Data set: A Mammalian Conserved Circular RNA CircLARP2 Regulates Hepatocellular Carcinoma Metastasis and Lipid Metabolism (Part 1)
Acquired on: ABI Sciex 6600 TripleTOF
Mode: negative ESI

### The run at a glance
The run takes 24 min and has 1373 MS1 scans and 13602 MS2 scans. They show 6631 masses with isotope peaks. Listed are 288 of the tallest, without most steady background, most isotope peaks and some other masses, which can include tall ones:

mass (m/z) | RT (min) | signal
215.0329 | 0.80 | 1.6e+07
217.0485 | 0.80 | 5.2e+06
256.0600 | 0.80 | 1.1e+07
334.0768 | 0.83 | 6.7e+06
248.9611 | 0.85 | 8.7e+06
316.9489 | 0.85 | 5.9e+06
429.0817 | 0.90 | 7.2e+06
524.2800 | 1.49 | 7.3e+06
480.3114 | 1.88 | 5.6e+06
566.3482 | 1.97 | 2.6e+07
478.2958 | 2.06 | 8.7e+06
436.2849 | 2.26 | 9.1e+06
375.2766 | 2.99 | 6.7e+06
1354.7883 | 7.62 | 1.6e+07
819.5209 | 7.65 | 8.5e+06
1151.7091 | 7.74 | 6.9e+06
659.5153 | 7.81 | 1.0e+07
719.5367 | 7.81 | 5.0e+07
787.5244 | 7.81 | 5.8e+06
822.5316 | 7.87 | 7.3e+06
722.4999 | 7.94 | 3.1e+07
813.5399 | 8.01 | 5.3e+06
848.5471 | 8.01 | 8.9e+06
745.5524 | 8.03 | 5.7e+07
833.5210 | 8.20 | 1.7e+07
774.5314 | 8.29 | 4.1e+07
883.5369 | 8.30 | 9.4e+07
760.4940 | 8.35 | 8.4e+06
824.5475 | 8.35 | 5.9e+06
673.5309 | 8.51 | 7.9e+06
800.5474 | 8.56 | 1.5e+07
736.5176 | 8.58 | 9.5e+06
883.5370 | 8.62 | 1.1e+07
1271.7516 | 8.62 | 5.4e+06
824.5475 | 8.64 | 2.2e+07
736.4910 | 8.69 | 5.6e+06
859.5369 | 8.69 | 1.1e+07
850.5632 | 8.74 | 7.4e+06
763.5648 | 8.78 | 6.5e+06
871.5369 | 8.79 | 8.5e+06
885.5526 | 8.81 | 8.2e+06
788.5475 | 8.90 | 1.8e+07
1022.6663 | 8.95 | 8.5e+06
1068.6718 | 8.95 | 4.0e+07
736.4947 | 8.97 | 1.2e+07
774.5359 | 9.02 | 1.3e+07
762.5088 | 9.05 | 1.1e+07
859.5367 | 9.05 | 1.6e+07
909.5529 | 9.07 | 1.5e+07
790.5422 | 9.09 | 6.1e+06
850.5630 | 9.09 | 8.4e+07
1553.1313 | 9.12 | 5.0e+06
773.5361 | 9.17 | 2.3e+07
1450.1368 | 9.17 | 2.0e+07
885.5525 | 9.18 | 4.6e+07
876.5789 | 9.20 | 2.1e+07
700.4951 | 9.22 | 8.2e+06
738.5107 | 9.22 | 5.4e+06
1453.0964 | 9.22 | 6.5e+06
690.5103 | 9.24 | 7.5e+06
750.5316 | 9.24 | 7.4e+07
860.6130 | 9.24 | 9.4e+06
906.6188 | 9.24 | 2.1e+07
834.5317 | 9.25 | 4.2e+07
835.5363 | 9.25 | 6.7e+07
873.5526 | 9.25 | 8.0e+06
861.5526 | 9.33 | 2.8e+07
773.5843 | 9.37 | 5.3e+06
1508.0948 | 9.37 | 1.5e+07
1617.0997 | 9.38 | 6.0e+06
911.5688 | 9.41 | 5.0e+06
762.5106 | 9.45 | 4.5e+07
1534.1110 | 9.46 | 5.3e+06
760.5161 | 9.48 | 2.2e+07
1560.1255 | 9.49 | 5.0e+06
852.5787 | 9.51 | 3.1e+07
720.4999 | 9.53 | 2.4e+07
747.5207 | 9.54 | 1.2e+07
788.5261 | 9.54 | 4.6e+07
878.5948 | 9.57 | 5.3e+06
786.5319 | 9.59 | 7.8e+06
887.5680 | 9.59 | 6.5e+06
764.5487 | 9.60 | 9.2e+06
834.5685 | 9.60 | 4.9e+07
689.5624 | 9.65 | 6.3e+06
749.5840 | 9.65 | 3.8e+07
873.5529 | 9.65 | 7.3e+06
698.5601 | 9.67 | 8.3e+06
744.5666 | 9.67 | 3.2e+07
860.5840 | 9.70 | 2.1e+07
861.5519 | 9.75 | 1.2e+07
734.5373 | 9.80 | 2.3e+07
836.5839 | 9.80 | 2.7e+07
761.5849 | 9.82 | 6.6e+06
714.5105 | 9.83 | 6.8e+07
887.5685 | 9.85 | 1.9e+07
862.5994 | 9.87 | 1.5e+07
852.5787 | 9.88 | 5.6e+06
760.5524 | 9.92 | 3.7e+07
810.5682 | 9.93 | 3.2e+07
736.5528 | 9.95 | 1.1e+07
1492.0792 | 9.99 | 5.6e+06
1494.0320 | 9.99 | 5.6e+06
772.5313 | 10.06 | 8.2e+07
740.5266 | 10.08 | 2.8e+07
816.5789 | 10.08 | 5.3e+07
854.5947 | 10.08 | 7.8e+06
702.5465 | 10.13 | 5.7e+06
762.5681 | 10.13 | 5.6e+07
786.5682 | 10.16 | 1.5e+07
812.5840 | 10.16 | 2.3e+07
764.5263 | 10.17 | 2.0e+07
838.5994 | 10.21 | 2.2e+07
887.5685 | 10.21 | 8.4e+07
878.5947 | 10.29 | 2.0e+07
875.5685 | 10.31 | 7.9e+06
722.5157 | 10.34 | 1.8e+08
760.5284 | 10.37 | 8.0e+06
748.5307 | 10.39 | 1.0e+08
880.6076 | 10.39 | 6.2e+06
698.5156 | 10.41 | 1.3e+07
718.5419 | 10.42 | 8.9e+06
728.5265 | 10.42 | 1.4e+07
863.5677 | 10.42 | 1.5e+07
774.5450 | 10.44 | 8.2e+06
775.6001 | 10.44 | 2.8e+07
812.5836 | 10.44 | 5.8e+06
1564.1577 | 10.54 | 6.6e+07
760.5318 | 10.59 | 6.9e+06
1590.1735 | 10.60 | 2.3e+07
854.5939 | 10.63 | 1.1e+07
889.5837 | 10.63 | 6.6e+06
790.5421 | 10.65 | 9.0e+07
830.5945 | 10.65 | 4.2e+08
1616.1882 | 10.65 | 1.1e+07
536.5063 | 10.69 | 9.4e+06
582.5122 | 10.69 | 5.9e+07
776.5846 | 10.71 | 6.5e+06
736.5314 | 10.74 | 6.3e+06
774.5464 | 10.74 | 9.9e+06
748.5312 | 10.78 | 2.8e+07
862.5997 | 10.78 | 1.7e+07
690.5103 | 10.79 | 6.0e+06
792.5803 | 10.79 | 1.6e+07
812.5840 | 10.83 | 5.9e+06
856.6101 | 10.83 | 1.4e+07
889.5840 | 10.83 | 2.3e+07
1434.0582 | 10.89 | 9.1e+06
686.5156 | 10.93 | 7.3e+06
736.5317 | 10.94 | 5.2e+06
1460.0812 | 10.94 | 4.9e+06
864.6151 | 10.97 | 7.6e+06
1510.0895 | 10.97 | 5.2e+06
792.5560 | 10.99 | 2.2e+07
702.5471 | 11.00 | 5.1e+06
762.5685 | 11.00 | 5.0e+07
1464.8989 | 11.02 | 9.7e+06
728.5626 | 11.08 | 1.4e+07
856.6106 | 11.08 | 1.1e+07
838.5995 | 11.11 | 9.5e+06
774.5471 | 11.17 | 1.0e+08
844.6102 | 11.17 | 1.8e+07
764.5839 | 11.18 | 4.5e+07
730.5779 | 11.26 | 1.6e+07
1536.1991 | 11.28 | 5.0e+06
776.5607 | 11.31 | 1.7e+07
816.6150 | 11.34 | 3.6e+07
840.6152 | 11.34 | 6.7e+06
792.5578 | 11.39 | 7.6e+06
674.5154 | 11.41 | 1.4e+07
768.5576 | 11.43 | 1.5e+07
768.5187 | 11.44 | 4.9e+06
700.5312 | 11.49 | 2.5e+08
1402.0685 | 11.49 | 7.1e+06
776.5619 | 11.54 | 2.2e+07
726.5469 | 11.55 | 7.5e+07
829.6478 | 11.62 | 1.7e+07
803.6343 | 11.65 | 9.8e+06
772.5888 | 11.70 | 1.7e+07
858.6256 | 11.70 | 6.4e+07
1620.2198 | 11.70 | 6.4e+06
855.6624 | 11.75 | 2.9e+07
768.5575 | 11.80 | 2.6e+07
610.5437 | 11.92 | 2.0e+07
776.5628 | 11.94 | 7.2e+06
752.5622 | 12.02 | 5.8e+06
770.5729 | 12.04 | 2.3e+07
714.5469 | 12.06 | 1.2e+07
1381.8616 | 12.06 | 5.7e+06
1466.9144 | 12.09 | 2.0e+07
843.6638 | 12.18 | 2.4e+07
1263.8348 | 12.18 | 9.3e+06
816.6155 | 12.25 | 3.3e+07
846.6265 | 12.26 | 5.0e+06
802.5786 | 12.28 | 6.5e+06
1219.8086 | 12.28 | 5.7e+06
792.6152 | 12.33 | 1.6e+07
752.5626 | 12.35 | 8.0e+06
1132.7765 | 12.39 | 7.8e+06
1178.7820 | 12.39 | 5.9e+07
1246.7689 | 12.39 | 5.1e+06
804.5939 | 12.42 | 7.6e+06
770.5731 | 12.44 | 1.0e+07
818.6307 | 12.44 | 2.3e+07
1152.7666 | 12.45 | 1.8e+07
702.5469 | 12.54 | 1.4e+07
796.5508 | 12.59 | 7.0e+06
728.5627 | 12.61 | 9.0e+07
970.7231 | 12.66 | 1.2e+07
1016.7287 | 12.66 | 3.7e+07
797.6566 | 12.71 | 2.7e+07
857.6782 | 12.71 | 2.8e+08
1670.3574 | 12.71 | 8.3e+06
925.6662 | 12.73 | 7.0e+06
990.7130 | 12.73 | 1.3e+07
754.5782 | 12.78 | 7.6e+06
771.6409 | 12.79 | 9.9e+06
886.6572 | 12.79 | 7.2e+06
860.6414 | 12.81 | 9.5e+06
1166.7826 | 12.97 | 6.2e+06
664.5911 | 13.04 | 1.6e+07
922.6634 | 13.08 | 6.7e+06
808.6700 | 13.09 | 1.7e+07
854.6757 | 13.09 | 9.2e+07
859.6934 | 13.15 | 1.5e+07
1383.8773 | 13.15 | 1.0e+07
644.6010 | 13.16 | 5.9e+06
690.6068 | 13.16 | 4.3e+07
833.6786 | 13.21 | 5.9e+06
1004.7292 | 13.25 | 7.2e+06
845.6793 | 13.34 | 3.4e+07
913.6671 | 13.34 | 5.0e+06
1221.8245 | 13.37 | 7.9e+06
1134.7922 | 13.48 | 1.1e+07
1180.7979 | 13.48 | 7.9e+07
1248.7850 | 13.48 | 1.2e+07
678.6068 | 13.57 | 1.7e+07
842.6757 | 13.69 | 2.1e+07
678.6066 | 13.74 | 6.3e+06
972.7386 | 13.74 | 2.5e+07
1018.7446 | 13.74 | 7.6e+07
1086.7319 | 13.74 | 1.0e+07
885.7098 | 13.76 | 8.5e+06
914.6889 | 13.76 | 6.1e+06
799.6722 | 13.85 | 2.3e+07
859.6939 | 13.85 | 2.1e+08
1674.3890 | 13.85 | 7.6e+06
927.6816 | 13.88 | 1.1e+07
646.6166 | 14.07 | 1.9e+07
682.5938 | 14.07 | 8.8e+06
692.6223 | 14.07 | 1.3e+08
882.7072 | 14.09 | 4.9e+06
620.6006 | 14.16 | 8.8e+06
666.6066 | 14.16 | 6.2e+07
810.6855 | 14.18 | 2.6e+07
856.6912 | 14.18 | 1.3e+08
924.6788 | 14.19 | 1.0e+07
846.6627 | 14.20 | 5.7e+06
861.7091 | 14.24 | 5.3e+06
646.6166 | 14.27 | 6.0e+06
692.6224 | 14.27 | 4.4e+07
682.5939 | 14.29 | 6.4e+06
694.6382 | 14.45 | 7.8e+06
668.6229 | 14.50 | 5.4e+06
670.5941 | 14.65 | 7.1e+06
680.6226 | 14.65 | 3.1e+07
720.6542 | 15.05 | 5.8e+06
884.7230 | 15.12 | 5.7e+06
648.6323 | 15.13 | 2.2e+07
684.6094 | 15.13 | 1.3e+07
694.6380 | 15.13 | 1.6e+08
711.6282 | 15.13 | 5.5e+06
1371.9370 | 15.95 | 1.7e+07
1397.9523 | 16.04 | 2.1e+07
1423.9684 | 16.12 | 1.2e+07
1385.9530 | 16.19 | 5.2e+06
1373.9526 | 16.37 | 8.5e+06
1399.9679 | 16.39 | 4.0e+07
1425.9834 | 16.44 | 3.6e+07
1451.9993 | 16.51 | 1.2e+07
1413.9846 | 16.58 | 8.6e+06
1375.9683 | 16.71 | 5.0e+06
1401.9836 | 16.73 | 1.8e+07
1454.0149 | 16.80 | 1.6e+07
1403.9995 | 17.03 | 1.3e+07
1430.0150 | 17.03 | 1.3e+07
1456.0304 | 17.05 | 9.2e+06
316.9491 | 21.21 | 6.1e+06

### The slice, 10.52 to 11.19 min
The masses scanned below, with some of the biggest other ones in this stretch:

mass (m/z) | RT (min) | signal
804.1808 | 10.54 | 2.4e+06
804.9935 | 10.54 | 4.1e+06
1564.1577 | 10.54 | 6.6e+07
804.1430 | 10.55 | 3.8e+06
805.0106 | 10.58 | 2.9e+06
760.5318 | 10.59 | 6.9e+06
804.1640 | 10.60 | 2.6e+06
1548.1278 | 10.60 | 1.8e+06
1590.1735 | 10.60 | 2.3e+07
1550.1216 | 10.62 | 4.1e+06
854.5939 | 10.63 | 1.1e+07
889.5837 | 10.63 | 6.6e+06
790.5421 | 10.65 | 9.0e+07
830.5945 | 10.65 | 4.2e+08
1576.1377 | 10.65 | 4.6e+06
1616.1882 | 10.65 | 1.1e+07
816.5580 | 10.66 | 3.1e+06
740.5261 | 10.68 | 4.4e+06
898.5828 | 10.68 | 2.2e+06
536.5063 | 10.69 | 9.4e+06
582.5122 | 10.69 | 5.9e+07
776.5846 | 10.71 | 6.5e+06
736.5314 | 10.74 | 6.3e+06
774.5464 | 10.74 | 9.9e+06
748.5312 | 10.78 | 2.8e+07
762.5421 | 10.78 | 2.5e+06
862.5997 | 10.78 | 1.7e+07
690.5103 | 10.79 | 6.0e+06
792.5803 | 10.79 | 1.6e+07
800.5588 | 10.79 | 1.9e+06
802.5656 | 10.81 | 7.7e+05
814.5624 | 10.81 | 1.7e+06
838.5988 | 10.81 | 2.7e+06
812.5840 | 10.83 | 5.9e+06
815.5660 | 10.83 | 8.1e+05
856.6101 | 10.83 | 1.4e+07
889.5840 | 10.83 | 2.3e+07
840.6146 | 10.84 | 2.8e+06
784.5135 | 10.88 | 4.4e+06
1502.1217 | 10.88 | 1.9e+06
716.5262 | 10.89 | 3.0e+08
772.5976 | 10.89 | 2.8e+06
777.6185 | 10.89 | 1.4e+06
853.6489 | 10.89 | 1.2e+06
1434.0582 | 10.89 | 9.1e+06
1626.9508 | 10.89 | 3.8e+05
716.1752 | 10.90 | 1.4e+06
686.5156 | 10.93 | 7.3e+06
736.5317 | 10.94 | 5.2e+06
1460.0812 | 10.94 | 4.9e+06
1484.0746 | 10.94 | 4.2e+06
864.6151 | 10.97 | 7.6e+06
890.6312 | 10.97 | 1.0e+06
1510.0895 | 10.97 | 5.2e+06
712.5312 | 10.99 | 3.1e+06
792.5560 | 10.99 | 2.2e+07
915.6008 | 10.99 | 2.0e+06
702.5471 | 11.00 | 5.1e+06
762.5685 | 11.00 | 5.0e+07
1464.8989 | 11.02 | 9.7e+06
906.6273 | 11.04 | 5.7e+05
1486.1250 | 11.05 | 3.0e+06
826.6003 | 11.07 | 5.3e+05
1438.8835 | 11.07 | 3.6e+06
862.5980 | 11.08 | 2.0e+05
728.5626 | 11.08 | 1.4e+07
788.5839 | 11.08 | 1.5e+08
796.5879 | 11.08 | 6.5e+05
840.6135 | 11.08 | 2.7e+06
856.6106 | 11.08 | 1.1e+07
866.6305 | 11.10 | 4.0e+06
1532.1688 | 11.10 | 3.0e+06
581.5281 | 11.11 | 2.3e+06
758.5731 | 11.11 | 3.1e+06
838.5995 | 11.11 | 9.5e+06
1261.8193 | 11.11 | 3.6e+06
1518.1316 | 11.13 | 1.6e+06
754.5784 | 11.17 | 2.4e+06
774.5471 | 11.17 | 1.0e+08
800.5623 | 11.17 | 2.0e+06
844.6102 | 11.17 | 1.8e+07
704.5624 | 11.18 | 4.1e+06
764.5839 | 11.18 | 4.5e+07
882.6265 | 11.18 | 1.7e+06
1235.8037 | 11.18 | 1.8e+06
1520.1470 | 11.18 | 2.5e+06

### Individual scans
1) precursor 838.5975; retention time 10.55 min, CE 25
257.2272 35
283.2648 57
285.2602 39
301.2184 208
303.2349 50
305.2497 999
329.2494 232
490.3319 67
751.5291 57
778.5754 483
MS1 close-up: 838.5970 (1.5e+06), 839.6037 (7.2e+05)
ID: Probably PC O-38:5, C46H84NO7P, as [M+HCOO]-. Estimated probability 0.75.
Peak assignments: 778.5754: C45H81NO7P- | 751.5291: C43H76O8P- | 490.3319: C25H49NO6P- | 329.2494: C22H33O2- | 305.2497: C20H33O2- | 301.2184: C20H29O2- | 283.2648: C18H35O2-

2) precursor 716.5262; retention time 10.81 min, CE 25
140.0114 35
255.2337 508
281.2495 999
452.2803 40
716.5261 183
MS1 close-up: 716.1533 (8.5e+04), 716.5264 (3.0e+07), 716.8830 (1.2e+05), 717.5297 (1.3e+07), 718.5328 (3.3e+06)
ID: Fragments are those of a phosphatidylethanolamine. Mass fits PE 16:0_18:1, C39H76NO8P, as [M-H]-. Double-bond positions are not determined.
Peak assignments: 716.5261: C39H75NO8P- (precursor) | 452.2803: C21H43NO7P- | 281.2495: C18H33O2- | 255.2337: C16H31O2-

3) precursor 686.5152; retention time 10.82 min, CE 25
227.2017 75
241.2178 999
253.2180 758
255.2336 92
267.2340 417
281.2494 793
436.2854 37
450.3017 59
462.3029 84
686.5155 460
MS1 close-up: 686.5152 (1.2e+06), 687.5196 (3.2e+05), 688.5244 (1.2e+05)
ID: Likely formula C38H74NO7P ([M-H]-, ion C38H73NO7P-). Estimated probability 0.97. Likely class: Glycerophospholipids.
Peak assignments: 686.5155: C38H73NO7P- (precursor) | 281.2494: C18H33O2- | 267.2340: C17H31O2- | 255.2336: C16H31O2- | 253.2180: C16H29O2- | 241.2178: C15H29O2- | 227.2017: C14H27O2-

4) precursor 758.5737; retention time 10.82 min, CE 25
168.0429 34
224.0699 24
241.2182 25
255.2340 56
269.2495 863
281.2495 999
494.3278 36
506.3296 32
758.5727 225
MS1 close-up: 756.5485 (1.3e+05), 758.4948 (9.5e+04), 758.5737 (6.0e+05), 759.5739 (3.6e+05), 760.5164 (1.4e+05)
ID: Composition C42H81NO8P-; not identified further. Estimated probability 1.00. Likely class: Glycerophospholipids.
Peak assignments: 758.5727: C42H81NO8P- (precursor) | 281.2495: C18H33O2- | 269.2495: C17H33O2- | 255.2340: C16H31O2-

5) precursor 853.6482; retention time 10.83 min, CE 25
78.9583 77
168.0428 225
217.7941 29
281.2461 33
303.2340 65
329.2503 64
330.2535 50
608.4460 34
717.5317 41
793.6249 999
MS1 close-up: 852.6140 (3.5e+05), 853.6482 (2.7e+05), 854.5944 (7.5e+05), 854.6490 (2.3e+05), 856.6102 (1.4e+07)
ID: Probably SM 42:4;O2, C47H89N2O6P, as [M+HCOO]-. Estimated probability 0.85.
Peak assignments: 793.6249: C46H86N2O6P- | 329.2503: C22H33O2- | 303.2340: C20H31O2- | 168.0428: C4H11NO4P- | 78.9583: O3P-

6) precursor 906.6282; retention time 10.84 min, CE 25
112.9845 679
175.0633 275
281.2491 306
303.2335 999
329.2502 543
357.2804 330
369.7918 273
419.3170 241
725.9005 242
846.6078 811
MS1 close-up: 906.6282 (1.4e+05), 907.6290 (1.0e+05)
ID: The fragments point to phosphatidylcholine: PC 18:1_24:5, C50H88NO8P, [M+HCOO]-.
Peak assignments: 419.3170: C26H43O4- | 357.2804: C24H37O2- | 329.2502: C22H33O2- | 303.2335: C20H31O2- | 281.2491: C18H33O2-

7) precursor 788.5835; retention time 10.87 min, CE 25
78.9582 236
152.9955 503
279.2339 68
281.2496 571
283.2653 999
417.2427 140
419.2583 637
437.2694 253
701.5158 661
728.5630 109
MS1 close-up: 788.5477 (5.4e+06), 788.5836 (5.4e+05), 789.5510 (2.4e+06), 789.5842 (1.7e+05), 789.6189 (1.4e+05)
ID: Ion formula probably C43H83NO9P-. Estimated probability 0.82. Likely class: Glycerophospholipids. The spectrum may be mixed.
Peak assignments: 728.5630: C41H79NO7P- | 701.5158: C39H74O8P- | 437.2694: C21H42O7P- | 419.2583: C21H40O6P- | 417.2427: C21H38O6P- | 283.2653: C18H35O2- | 281.2496: C18H33O2- | 279.2339: C18H31O2- | 152.9955: C3H6O5P-

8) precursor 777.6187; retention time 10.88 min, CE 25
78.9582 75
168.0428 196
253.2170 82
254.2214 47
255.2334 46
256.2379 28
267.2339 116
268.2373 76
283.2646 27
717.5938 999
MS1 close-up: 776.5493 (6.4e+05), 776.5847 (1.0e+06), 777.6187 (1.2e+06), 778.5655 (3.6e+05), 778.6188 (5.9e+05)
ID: [M+HCOO]- of SM 36:0;O2, C41H85N2O6P. Estimated probability 0.92.
Peak assignments: 717.5938: C40H82N2O6P- | 267.2339: C17H31O2- | 255.2334: C16H31O2- | 168.0428: C4H11NO4P-

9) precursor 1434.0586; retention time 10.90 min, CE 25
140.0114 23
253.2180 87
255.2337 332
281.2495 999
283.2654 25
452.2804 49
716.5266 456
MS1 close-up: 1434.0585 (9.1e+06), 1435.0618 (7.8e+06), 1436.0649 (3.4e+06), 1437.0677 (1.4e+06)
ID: Elutes with scan 2, and together they fit one molecule, C39H76NO8P, as [M-H]- there and [2M-H]- here. So this ion is probably C78H151N2O16P2-.
Peak assignments: 452.2804: C21H43NO7P- | 281.2495: C18H33O2- | 255.2337: C16H31O2- | 253.2180: C16H29O2-

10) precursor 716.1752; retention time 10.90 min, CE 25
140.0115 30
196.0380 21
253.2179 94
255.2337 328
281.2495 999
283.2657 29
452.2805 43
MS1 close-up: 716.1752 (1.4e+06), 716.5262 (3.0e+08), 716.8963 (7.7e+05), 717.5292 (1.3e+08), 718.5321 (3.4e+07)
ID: Candidate ion formulas, none certain: C26H40NO18P2-, score 0.57. Top candidate: [M-H]- of C26H41NO18P2. Under C26H40NO18P2-: assigned ions: 281.2495 C18H33O2-, 255.2337 C16H31O2-, 253.2179 C16H29O2-. The spectrum may be mixed.

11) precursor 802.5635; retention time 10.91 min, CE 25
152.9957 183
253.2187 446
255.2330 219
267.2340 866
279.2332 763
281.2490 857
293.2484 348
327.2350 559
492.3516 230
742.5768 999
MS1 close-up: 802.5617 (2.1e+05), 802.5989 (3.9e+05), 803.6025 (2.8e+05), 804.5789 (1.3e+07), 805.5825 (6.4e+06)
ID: Likely formula C43H82NO10P ([M-H]-, ion C43H81NO10P-). Estimated probability 0.87. Likely class: Glycerophospholipids. The spectrum may be mixed.
Peak assignments: 281.2490: C18H33O2- | 279.2332: C18H31O2- | 267.2340: C17H31O2- | 255.2330: C16H31O2- | 253.2187: C16H29O2- | 152.9957: C3H6O5P-

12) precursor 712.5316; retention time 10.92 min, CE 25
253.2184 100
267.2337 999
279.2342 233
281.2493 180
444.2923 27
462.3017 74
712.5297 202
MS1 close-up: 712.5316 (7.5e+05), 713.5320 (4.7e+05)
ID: Ion formula probably C40H75NO7P-.
Peak assignments: 712.5297: C40H75NO7P- (precursor) | 281.2493: C18H33O2- | 279.2342: C18H31O2- | 267.2337: C17H31O2- | 253.2184: C16H29O2-

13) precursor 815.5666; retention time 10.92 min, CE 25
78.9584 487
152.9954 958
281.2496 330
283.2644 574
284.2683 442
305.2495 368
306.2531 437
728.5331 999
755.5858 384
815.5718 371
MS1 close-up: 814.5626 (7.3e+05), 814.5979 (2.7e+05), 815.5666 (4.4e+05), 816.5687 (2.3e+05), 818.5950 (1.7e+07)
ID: Ion formula probably C44H81NO10P-. Estimated probability 0.81. Likely class: Glycerophospholipids. What was isolated is the M+1 isotope of that ion.

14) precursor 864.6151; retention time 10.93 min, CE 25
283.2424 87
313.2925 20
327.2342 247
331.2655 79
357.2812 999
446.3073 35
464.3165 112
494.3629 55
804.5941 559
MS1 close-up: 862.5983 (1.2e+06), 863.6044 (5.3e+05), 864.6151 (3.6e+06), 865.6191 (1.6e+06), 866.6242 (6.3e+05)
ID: [M+HCOO]- of PC O-40:6, C48H86NO7P. Estimated probability 0.94.
Peak assignments: 804.5941: C47H83NO7P- | 494.3629: C25H53NO6P- | 464.3165: C23H47NO6P- | 357.2812: C24H37O2- | 331.2655: C22H35O2- | 327.2342: C22H31O2-

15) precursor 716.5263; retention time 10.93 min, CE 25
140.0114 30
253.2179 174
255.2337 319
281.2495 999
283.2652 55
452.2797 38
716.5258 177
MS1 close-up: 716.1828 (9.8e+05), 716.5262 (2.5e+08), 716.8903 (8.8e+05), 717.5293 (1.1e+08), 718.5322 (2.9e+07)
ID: phosphatidylethanolamine; PE 16:0_18:1; C39H76NO8P; [M-H]-.
Peak assignments: 716.5258: C39H75NO8P- (precursor) | 283.2652: C18H35O2- | 281.2495: C18H33O2- | 255.2337: C16H31O2- | 253.2179: C16H29O2-

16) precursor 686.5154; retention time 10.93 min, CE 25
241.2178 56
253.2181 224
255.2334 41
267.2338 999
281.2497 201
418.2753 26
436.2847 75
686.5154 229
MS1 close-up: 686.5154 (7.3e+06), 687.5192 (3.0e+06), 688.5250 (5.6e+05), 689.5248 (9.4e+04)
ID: Composition C38H73NO7P-; not identified further. Estimated probability 1.00. Likely class: Glycerophospholipids.
Peak assignments: 686.5154: C38H73NO7P- (precursor) | 436.2847: C21H43NO6P- | 281.2497: C18H33O2- | 267.2338: C17H31O2- | 255.2334: C16H31O2- | 253.2181: C16H29O2- | 241.2178: C15H29O2-

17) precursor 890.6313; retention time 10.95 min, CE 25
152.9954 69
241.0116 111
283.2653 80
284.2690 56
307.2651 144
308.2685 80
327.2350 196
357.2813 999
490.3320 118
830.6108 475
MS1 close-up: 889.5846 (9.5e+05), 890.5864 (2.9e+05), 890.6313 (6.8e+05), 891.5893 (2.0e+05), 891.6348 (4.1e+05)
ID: [M+HCOO]- of PC O-42:7, C50H88NO7P. Estimated probability 0.95.
Peak assignments: 830.6108: C49H85NO7P- | 490.3320: C25H49NO6P- | 357.2813: C24H37O2- | 307.2651: C20H35O2- | 283.2653: C18H35O2- | 241.0116: C6H10O8P- | 152.9954: C3H6O5P-

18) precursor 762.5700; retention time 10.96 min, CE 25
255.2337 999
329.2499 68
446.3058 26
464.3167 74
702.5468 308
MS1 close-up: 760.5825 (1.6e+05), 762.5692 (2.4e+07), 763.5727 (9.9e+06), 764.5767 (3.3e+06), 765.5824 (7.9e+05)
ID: Likely formula C40H80NO7P ([M+HCOO]-, ion C41H81NO9P-). Estimated probability 0.90. Likely class: Glycerophospholipids.
Peak assignments: 702.5468: C39H77NO7P- | 464.3167: C23H47NO6P- | 329.2499: C22H33O2- | 255.2337: C16H31O2-

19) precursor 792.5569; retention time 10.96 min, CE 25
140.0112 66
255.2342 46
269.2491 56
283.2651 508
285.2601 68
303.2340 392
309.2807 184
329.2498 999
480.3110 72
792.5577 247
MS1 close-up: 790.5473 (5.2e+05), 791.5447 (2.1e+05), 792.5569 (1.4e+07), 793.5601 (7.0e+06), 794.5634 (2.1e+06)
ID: phosphatidylethanolamine; PE 40:5; C45H80NO8P; [M-H]-.
Peak assignments: 792.5577: C45H79NO8P- (precursor) | 480.3110: C23H47NO7P- | 329.2498: C22H33O2- | 309.2807: C20H37O2- | 303.2340: C20H31O2- | 285.2601: C21H33- | 283.2651: C18H35O2- | 269.2491: C17H33O2- | 255.2342: C16H31O2-

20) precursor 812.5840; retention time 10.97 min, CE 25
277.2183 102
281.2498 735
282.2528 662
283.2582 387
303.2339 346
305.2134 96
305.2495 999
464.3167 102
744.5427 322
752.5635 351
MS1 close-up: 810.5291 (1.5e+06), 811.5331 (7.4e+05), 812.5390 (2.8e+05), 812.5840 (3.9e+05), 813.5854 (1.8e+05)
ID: Likely formula C44H82NO7P ([M+HCOO]-, ion C45H83NO9P-). Estimated probability 0.89. Likely class: Glycerophospholipids. This scan alone may not settle the call.
Peak assignments: 752.5635: C43H79NO7P- | 464.3167: C23H47NO6P- | 305.2495: C20H33O2- | 305.2134: C19H29O3- | 303.2339: C20H31O2- | 281.2498: C18H33O2- | 277.2183: C18H29O2-

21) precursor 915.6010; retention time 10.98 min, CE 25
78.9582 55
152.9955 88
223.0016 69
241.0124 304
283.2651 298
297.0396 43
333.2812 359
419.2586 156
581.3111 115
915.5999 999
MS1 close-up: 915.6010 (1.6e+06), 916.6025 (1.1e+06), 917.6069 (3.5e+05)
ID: The fragments point to phosphatidylinositol: PI 18:0_22:3, C49H89O13P, [M-H]-. Chain lengths come from the fragments; sn-positions and double-bond positions are open.
Peak assignments: 915.5999: C49H88O13P- (precursor) | 581.3111: C27H50O11P- | 419.2586: C21H40O6P- | 333.2812: C22H37O2- | 297.0396: C9H14O9P- | 283.2651: C18H35O2- | 241.0124: C6H10O8P- | 223.0016: C6H8O7P- | 152.9955: C3H6O5P-

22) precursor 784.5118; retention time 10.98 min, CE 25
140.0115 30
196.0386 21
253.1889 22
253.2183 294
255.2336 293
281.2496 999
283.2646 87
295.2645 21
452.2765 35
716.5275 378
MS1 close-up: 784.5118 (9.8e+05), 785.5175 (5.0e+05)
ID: Appears at about the same time as scan 2, and the two masses fit one molecule, C39H76NO8P, as [M-H]- there and [M-H+HCOONa]- here. Probably PE 34:1, C39H76NO8P, as [M-H+HCOONa]-. This ion alone may not settle the call. Estimated probability 0.71.
Peak assignments: 716.5275: C39H75NO8P- | 283.2646: C18H35O2- | 281.2496: C18H33O2- | 255.2336: C16H31O2- | 253.2183: C16H29O2-

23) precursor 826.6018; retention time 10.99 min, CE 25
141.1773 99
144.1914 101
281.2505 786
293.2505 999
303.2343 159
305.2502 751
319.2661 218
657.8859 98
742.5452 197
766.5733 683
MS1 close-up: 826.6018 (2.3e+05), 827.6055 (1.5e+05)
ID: Likely formula C45H84NO7P ([M+HCOO]-, ion C46H85NO9P-). Estimated probability 0.81. Likely class: Glycerophospholipids. This scan alone may not settle the call.
Peak assignments: 319.2661: C21H35O2- | 305.2502: C20H33O2- | 303.2343: C20H31O2-

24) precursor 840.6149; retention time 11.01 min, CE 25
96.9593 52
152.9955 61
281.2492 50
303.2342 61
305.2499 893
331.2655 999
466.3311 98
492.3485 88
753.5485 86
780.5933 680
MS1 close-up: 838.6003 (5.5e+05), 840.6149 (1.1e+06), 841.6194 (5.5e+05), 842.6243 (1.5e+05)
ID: Likely formula C46H86NO7P ([M+HCOO]-, ion C47H87NO9P-). Estimated probability 0.97.
Peak assignments: 780.5933: C45H83NO7P- | 492.3485: C25H51NO6P- | 466.3311: C23H49NO6P- | 331.2655: C22H35O2- | 305.2499: C20H33O2- | 303.2342: C20H31O2- | 281.2492: C18H33O2- | 152.9955: C3H6O5P-

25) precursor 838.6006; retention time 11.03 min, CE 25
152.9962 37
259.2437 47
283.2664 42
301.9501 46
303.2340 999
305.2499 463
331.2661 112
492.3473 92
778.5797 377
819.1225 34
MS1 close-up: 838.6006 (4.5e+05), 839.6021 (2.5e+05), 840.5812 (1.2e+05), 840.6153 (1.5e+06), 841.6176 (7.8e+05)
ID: Likely formula C46H84NO7P ([M+HCOO]-, ion C47H85NO9P-). Estimated probability 0.89. Likely class: Glycerophospholipids.
Peak assignments: 778.5797: C45H81NO7P- | 492.3473: C25H51NO6P- | 331.2661: C22H35O2- | 305.2499: C20H33O2- | 303.2340: C20H31O2- | 259.2437: C19H31-

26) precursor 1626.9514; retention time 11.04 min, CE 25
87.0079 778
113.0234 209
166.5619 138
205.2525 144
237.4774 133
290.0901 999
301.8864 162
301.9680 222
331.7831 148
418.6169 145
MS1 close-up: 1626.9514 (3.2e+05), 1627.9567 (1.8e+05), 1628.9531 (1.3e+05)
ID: Ion formula probably C79H140N3O31-.

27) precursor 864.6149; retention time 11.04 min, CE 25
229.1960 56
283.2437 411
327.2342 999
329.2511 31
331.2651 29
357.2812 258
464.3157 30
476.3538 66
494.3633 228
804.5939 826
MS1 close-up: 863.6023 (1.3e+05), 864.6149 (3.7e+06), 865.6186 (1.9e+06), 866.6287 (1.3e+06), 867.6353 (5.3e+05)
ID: Probably PC O-40:6, C48H86NO7P, as [M+HCOO]-. Estimated probability 0.71.
Peak assignments: 804.5939: C47H83NO7P- | 494.3633: C25H53NO6P- | 476.3538: C25H51NO5P- | 357.2812: C24H37O2- | 327.2342: C22H31O2- | 283.2437: C21H31- | 229.1960: C17H25-

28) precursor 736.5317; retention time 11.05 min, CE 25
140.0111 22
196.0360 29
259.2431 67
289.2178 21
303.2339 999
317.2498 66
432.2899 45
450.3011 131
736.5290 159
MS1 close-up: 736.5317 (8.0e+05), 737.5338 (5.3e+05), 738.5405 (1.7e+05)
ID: Ion formula probably C42H75NO7P-.
Peak assignments: 736.5290: C42H75NO7P- (precursor) | 450.3011: C22H45NO6P- | 432.2899: C22H43NO5P- | 317.2498: C21H33O2- | 303.2339: C20H31O2- | 259.2431: C19H31-

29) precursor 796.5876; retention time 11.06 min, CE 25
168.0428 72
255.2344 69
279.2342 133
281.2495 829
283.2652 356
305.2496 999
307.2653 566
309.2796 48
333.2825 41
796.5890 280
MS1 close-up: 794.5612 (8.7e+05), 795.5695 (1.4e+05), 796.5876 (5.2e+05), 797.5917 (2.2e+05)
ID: Likely formula C45H84NO8P ([M-H]-, ion C45H83NO8P-). Estimated probability 0.91. Likely class: Glycerophospholipids. This scan alone may not settle the call.
Peak assignments: 796.5890: C45H83NO8P- (precursor) | 307.2653: C20H35O2- | 305.2496: C20H33O2- | 283.2652: C18H35O2- | 281.2495: C18H33O2- | 279.2342: C18H31O2- | 255.2344: C16H31O2- | 168.0428: C4H11NO4P-

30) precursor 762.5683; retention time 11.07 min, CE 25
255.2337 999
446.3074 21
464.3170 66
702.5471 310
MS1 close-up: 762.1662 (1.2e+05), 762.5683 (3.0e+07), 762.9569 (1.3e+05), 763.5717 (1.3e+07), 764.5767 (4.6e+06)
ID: Likely formula C40H80NO7P ([M+HCOO]-, ion C41H81NO9P-). Estimated probability 0.90. Likely class: Glycerophospholipids.
Peak assignments: 702.5471: C39H77NO7P- | 464.3170: C23H47NO6P- | 255.2337: C16H31O2-

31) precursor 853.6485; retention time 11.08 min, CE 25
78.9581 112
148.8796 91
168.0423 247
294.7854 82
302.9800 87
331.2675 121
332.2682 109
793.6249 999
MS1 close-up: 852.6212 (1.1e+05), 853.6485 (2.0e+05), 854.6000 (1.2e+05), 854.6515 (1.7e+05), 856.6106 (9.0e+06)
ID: Probably SM 42:4;O2, C47H89N2O6P, as [M+HCOO]-. This scan alone may not settle the call. Estimated probability 0.82.
Peak assignments: 793.6249: C46H86N2O6P- | 168.0423: C8H8O4-•

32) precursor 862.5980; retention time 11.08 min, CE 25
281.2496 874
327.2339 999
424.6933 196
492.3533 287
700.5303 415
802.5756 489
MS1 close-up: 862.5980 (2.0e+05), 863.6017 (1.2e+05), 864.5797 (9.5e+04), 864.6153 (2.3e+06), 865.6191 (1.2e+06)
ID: Likely formula C48H84NO7P ([M+HCOO]-, ion C49H85NO9P-). Estimated probability 0.89. Likely class: Glycerophospholipids. This scan alone may not settle the call.
Peak assignments: 802.5756: C47H81NO7P- | 700.5303: C39H75NO7P- | 327.2339: C22H31O2- | 281.2496: C18H33O2-

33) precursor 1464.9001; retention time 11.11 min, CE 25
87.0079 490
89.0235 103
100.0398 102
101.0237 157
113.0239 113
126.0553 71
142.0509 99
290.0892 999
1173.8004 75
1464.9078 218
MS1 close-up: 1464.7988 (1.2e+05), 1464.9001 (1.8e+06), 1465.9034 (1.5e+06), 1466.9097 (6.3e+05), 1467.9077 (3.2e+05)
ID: Likely formula C73H131N3O26 ([M-H]-, ion C73H130N3O26-). Estimated probability 0.74.
Peak assignments: 1464.9078: C73H130N3O26- (precursor) | 1173.8004: C62H113N2O18- | 290.0892: C11H16NO8- | 142.0509: C6H8NO3- | 113.0239: C5H5O3- | 100.0398: C4H6NO2-

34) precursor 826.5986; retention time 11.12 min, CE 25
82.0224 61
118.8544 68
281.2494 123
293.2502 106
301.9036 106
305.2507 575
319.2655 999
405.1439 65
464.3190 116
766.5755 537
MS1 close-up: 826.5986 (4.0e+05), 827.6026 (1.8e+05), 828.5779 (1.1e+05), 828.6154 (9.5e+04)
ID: Composition C46H85NO9P-; not identified further. Estimated probability 0.92.
Peak assignments: 766.5755: C44H81NO7P- | 319.2655: C21H35O2- | 293.2502: C19H33O2- | 281.2494: C18H33O2-

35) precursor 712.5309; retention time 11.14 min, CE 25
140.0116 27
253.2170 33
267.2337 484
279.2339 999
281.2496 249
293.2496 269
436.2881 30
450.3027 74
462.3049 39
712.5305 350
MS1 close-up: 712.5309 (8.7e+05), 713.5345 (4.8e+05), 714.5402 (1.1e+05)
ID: Ion formula probably C40H75NO7P-.
Peak assignments: 712.5305: C40H75NO7P- (precursor) | 293.2496: C19H33O2- | 281.2496: C18H33O2- | 279.2339: C18H31O2- | 267.2337: C17H31O2-

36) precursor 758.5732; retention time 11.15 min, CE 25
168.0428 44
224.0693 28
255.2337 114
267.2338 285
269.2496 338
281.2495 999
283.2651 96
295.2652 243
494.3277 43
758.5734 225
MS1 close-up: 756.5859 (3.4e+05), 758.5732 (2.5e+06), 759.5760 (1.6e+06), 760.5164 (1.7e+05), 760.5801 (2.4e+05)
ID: Composition C42H81NO8P-; not identified further. Estimated probability 1.00. Likely class: Glycerophospholipids.
Peak assignments: 758.5734: C42H81NO8P- (precursor) | 494.3277: C24H49NO7P- | 295.2652: C19H35O2- | 283.2651: C18H35O2- | 281.2495: C18H33O2- | 269.2496: C17H33O2- | 267.2338: C17H31O2- | 255.2337: C16H31O2- | 168.0428: C4H11NO4P-

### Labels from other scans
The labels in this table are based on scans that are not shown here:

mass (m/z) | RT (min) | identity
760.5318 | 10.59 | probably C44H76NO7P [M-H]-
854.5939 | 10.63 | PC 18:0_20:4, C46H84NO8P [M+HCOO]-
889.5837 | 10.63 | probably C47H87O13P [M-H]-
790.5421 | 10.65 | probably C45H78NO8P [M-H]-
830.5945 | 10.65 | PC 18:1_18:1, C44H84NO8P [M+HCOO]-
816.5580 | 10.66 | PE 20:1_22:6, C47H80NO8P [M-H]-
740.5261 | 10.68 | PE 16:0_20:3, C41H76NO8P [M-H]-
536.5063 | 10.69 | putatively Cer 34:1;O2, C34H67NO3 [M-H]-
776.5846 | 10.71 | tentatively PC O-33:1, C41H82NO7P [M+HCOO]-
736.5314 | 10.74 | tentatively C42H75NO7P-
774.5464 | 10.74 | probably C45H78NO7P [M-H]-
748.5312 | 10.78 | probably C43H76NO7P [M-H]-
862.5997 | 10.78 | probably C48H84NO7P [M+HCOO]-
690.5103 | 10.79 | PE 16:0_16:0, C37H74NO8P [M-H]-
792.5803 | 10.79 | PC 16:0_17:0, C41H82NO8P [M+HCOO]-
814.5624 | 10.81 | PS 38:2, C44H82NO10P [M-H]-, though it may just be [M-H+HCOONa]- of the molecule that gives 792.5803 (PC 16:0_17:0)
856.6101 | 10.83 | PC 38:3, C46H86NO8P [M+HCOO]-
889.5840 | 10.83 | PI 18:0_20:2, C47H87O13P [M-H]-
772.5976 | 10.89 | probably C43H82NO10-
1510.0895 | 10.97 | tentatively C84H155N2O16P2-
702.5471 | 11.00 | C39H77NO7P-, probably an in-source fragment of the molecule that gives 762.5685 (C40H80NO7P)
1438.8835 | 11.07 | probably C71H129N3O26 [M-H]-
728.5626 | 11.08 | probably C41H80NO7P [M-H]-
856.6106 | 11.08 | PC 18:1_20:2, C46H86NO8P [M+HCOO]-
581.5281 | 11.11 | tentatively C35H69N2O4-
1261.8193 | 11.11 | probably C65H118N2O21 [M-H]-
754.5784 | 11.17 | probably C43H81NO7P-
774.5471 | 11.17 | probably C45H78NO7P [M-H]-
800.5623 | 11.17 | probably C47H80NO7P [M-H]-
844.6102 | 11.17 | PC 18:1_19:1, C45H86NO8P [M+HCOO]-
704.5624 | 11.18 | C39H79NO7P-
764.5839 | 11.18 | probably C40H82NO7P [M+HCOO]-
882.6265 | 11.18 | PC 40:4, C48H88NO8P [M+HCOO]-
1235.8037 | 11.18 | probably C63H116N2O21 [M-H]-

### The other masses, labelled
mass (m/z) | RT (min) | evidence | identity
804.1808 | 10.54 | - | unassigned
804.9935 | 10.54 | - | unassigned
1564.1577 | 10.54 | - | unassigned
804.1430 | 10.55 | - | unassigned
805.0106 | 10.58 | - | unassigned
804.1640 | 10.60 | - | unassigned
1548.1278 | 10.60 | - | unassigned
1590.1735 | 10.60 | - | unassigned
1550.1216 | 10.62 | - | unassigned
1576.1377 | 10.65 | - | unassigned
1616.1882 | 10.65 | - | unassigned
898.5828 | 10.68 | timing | probably [M+HCOO+HCOONa]- of the molecule that gives 830.5945 (PC 18:1_18:1)
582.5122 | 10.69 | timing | probably [M+HCOO]- of the molecule that gives 536.5063 (putatively Cer 34:1;O2)
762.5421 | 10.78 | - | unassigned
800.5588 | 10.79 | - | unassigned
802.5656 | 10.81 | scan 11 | probably C43H82NO10P [M-H]- (the spectrum may be mixed)
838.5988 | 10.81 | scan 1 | likely PC O-38:5, C46H84NO7P [M+HCOO]-
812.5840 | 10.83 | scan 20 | probably C44H82NO7P [M+HCOO]-
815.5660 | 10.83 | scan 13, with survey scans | probably an isotope peak of 814.5624
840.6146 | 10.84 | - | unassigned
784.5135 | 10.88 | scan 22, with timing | probably [M-H+HCOONa]- of the molecule that gives 716.5262 (PE 16:0_18:1)
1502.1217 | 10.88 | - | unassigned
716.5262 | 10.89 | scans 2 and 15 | PE 16:0_18:1, C39H76NO8P [M-H]-
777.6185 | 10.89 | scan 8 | SM 36:0;O2, C41H85N2O6P [M+HCOO]-
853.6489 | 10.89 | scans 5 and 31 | likely SM 42:4;O2, C47H89N2O6P [M+HCOO]-
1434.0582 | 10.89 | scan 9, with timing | probably [2M-H]- of the molecule that gives 716.5262 (PE 16:0_18:1)
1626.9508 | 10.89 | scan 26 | tentatively C79H140N3O31-
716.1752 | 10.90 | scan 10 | unassigned
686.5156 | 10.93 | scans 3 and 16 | probably C38H74NO7P [M-H]-
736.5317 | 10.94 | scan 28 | tentatively C42H75NO7P-
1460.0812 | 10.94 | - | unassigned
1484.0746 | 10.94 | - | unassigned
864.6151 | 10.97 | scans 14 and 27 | PC O-40:6, C48H86NO7P [M+HCOO]-
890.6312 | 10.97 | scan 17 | PC O-42:7, C50H88NO7P [M+HCOO]-
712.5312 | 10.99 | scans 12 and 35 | tentatively C40H75NO7P-
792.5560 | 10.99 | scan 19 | PE 40:5, C45H80NO8P [M-H]-
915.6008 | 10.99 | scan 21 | PI 18:0_22:3, C49H89O13P [M-H]-
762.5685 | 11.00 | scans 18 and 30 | probably C40H80NO7P [M+HCOO]-
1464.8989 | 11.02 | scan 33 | probably C73H131N3O26 [M-H]-
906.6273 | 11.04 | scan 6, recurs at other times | PC 18:1_24:5, C50H88NO8P [M+HCOO]- (perhaps background, or a peak's tail)
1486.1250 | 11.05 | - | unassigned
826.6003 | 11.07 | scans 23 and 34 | probably C45H84NO7P [M+HCOO]-
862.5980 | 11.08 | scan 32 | probably C48H84NO7P [M+HCOO]-
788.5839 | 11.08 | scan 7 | tentatively C43H83NO9P- (the spectrum may be mixed)
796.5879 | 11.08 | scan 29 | probably C45H84NO8P [M-H]-
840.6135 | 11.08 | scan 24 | probably C46H86NO7P [M+HCOO]-
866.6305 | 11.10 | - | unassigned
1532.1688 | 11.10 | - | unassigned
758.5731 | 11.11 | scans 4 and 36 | C42H81NO8P-
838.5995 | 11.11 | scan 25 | probably C46H84NO7P [M+HCOO]-
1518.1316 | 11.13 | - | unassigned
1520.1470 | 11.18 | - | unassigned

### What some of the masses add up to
- At 10.65 min, 2 masses probably come from one molecule, PC 18:1_18:1 (C44H84NO8P): 830.5945 [M+HCOO]- and 898.5828 [M+HCOO+HCOONa]-.
- At 10.69 min, 2 masses probably come from one molecule, putatively Cer 34:1;O2 (C34H67NO3): 536.5063 [M-H]- and 582.5122 [M+HCOO]-.
- At 10.89 min, 3 masses probably come from one molecule, PE 16:0_18:1 (C39H76NO8P): 716.5262 [M-H]-, 784.5135 [M-H+HCOONa]- and 1434.0582 [2M-H]-.
- At 11.00 min, 2 masses probably come from one molecule, C40H80NO7P: 762.5685 [M+HCOO]- and 702.5471 fragment.